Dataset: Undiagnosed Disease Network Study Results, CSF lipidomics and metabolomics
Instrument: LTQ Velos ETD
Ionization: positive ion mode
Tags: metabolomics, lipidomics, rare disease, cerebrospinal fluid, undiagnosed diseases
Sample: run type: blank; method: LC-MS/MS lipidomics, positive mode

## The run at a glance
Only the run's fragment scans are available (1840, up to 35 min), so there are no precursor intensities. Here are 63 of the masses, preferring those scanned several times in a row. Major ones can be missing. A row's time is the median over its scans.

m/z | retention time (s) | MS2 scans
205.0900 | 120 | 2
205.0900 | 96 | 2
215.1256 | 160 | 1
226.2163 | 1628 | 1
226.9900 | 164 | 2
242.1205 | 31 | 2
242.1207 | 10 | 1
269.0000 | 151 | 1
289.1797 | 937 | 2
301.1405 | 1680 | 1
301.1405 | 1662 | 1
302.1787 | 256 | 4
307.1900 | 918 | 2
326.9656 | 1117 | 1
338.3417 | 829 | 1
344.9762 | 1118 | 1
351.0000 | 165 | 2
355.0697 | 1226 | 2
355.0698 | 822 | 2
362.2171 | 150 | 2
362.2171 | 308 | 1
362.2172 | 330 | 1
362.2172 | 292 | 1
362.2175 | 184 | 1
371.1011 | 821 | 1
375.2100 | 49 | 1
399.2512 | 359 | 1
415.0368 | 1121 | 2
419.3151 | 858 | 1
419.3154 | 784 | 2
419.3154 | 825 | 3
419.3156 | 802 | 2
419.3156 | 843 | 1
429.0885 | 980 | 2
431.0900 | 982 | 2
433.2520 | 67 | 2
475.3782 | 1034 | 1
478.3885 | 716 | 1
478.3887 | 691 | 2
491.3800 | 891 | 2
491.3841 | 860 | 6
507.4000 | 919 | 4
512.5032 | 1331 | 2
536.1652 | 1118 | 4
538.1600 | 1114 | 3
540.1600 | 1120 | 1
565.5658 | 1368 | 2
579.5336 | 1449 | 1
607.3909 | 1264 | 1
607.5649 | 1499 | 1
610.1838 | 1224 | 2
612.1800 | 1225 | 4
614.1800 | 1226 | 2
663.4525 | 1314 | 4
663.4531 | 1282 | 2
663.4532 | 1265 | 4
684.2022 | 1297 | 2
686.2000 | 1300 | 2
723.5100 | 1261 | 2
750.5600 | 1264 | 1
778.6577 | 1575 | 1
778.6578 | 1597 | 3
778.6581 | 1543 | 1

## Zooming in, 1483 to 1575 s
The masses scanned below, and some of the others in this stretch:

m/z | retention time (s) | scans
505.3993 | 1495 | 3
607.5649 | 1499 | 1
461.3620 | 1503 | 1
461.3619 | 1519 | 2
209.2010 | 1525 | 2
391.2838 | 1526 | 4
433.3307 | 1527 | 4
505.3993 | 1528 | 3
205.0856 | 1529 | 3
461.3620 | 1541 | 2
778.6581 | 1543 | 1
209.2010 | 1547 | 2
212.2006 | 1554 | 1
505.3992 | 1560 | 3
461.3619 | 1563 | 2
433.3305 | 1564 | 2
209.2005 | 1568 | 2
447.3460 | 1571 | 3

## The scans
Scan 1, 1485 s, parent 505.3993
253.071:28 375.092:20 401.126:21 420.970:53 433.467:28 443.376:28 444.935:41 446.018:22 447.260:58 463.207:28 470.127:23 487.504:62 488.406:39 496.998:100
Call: Best ion formula, uncertain: C30H53N2O4+. A better scan would help confirm this.

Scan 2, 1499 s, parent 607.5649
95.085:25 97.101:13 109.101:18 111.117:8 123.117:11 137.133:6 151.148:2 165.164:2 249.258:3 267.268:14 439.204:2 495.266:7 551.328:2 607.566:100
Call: The ion is C39H75O4+. Confidence 1.00. Likely class: Glycerolipids.
Peak formulas, by exact mass: 607.566 C39H75O4+ precursor; 267.268 C18H35O+; 249.258 C18H33+; 165.164 C12H21+; 151.148 C11H19+; 137.133 C10H17+; 123.117 C9H15+; 111.117 C8H15+; 109.101 C8H13+; 97.101 C7H13+; 95.085 C7H11+

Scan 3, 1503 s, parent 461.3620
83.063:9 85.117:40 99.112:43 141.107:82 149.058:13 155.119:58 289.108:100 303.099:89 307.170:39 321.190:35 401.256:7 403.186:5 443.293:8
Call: The ion is C29H49O4+. A better scan would help confirm this. Some main peaks are unassigned, so the spectrum may be mixed.

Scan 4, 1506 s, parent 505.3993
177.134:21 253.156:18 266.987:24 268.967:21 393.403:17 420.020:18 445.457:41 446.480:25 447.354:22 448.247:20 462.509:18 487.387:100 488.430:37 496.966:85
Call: Best ion formula, uncertain: C30H53N2O4+.

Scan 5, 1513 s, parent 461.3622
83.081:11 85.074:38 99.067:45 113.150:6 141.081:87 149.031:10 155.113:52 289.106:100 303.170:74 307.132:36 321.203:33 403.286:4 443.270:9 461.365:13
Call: Best ion formula, uncertain: C29H49O4+. A better scan would help confirm this. Some main peaks are unassigned, so the spectrum may be mixed.

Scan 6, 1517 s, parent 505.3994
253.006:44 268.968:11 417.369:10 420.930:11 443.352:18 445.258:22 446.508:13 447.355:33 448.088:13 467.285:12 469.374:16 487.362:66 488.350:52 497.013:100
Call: Best ion formula, uncertain: C30H53N2O4+. A better scan would help confirm this.

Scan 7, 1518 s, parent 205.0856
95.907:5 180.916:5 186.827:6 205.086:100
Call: Best ion formula, uncertain: C12H13O3+. A better scan would help confirm this.

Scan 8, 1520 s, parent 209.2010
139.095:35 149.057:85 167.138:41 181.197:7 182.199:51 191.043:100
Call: The ion is C13H25N2+. A better scan would help confirm this. Some main peaks are unassigned, so the spectrum may be mixed.

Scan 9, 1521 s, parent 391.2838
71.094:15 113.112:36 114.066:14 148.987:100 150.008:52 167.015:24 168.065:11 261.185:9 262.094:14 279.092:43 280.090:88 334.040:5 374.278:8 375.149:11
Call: Best ion formula, uncertain: C24H39O4+. A better scan would help confirm this. Some main peaks are unassigned, so the spectrum may be mixed.

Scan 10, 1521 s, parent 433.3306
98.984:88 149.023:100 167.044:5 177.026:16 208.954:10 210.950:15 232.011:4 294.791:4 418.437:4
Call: Best ion formula, uncertain: C27H45O4+.

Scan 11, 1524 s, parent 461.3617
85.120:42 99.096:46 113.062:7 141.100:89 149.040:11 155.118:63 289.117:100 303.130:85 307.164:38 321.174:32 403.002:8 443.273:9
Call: The ion is C29H49O4+. A better scan would help confirm this. Some main peaks are unassigned, so the spectrum may be mixed.

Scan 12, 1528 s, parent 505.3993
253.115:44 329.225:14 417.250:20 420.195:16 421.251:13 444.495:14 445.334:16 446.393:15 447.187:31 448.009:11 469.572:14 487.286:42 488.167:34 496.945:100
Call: Best ion formula, uncertain: C30H53N2O4+. A better scan would help confirm this. Some main peaks are unassigned, so the spectrum may be mixed.

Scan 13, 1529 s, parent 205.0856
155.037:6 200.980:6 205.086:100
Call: Best ion formula, uncertain: C12H13O3+. A better scan would help confirm this.

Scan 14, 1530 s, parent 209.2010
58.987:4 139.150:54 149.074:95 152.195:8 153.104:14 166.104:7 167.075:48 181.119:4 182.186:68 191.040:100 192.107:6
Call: The ion is C13H25N2+. A better scan would help confirm this. Some main peaks are unassigned, so the spectrum may be mixed.

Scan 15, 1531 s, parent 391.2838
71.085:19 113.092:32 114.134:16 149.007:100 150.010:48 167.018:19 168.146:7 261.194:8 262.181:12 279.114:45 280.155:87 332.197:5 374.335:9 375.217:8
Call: Best ion formula, uncertain: C24H39O4+. Some main peaks are unassigned, so the spectrum may be mixed.

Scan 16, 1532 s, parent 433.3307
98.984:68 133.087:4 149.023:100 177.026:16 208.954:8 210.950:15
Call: Best ion formula, uncertain: C27H45O4+. Confidence 0.58.
Peak formulas, by exact mass: 149.023 C8H5O3+
Ranked candidates for C27H44O4 [M+H]+: 2-O-decyl 1-O-nonyl benzene-1,2-dicarboxylate, CCCCCCCCCCOC(=O)c1ccccc1C(=O)OCCCCCCCCC: 16%; not listed: 84%

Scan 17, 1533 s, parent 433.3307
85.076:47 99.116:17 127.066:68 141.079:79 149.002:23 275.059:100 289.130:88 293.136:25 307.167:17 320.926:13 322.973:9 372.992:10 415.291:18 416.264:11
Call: Fragments with one fitting formula: 99.116 C7H15+, 85.076 C4H9N2+. No formula scored well. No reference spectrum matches.

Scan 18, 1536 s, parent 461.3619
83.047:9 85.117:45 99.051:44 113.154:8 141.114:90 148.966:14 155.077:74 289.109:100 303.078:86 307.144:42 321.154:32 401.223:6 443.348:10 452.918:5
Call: The ion is C29H49O4+. A better scan would help confirm this. Some main peaks are unassigned, so the spectrum may be mixed.

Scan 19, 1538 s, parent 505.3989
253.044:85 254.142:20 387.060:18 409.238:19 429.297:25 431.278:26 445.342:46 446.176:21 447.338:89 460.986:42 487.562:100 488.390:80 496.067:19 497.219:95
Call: Best ion formula, uncertain: C30H53N2O4+. A better scan would help confirm this.

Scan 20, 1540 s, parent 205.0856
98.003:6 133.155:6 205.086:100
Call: Best ion formula, uncertain: C12H13O3+. A better scan would help confirm this.

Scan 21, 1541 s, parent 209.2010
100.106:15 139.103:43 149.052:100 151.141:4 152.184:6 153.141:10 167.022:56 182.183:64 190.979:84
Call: The ion is C13H25N2+. A better scan would help confirm this. Some main peaks are unassigned, so the spectrum may be mixed.

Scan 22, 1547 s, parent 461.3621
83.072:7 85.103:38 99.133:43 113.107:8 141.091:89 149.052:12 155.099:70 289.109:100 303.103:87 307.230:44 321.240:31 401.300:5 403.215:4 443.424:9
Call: Best ion formula, uncertain: C29H49O4+. A better scan would help confirm this. Some main peaks are unassigned, so the spectrum may be mixed.

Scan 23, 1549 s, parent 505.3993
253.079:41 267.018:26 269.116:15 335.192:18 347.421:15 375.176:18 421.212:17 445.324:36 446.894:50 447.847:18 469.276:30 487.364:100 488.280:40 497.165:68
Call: Best ion formula, uncertain: C30H53N2O4+. A better scan would help confirm this.

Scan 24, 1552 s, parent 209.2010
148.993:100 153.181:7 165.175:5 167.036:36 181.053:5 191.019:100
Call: The ion is C13H25N2+. A better scan would help confirm this. Some main peaks are unassigned, so the spectrum may be mixed.

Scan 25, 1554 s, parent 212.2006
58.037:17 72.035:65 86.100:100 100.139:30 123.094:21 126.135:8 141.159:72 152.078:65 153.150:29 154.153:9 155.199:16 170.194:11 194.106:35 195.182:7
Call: Best ion formula, uncertain: C13H26NO+. Some main peaks are unassigned, so the spectrum may be mixed.

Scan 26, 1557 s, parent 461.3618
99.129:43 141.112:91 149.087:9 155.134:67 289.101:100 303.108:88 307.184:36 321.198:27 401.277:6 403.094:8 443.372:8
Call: Best ion formula, uncertain: C29H49O4+. A better scan would help confirm this. Some main peaks are unassigned, so the spectrum may be mixed.

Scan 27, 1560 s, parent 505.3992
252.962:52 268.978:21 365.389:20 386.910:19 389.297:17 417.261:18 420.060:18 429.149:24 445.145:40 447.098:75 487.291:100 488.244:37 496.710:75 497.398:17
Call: Best ion formula, uncertain: C30H53N2O4+. A better scan would help confirm this.

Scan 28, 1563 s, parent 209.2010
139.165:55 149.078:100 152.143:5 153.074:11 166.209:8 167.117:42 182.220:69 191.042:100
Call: The ion is C13H25N2+. A better scan would help confirm this. Some main peaks are unassigned, so the spectrum may be mixed.

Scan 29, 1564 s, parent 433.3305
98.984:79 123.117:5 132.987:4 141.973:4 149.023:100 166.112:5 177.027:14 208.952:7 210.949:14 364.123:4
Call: Best ion formula, uncertain: C27H45O4+.

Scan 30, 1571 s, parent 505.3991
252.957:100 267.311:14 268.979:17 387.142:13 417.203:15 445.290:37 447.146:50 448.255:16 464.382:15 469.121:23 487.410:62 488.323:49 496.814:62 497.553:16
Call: Best ion formula, uncertain: C30H53N2O4+. A better scan would help confirm this. Some main peaks are unassigned, so the spectrum may be mixed.

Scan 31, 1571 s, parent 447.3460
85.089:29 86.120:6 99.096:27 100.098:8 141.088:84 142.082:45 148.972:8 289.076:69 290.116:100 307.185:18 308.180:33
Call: Best ion formula, uncertain: C28H47O4+. A better scan would help confirm this. Some main peaks are unassigned, so the spectrum may be mixed.

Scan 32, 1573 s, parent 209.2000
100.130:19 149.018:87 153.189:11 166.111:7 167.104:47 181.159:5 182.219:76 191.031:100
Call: The ion is C13H25N2+. A better scan would help confirm this. Some main peaks are unassigned, so the spectrum may be mixed.

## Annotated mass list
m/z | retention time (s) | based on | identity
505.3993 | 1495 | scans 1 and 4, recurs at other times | tentatively C30H53N2O4+ (perhaps background, or a peak's tail)
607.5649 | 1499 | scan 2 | C39H75O4+
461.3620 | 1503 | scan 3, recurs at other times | probably C29H49O4+ (the spectrum may be mixed) (perhaps background, or a peak's tail)
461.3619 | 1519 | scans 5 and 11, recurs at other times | tentatively C29H49O4+ (the spectrum may be mixed) (perhaps background, or a peak's tail)
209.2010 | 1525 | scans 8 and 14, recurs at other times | probably C13H25N2+ (the spectrum may be mixed) (perhaps background, or a peak's tail)
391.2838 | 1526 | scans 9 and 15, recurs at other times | tentatively C24H39O4+ (the spectrum may be mixed) (perhaps background, or a peak's tail)
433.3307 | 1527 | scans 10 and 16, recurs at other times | tentatively C27H45O4+ (perhaps background, or a peak's tail)
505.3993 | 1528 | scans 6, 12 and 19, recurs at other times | tentatively C30H53N2O4+ (perhaps background, or a peak's tail)
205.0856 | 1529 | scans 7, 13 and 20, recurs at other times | tentatively C12H13O3+ (perhaps background, or a peak's tail)
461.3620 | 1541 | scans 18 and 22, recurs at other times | probably C29H49O4+ (the spectrum may be mixed) (perhaps background, or a peak's tail)
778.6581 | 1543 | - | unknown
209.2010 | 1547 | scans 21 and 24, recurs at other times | probably C13H25N2+ (the spectrum may be mixed) (perhaps background, or a peak's tail)
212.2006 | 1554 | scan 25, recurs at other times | tentatively C13H26NO+ (the spectrum may be mixed) (perhaps background, or a peak's tail)
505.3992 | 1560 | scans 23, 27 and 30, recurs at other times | tentatively C30H53N2O4+ (perhaps background, or a peak's tail)
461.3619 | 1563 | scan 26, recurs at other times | tentatively C29H49O4+ (the spectrum may be mixed) (perhaps background, or a peak's tail)
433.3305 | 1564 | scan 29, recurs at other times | tentatively C27H45O4+ (perhaps background, or a peak's tail)
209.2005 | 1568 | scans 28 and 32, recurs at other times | probably C13H25N2+ (the spectrum may be mixed) (perhaps background, or a peak's tail)
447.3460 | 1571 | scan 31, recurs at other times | tentatively C28H47O4+ (the spectrum may be mixed) (perhaps background, or a peak's tail)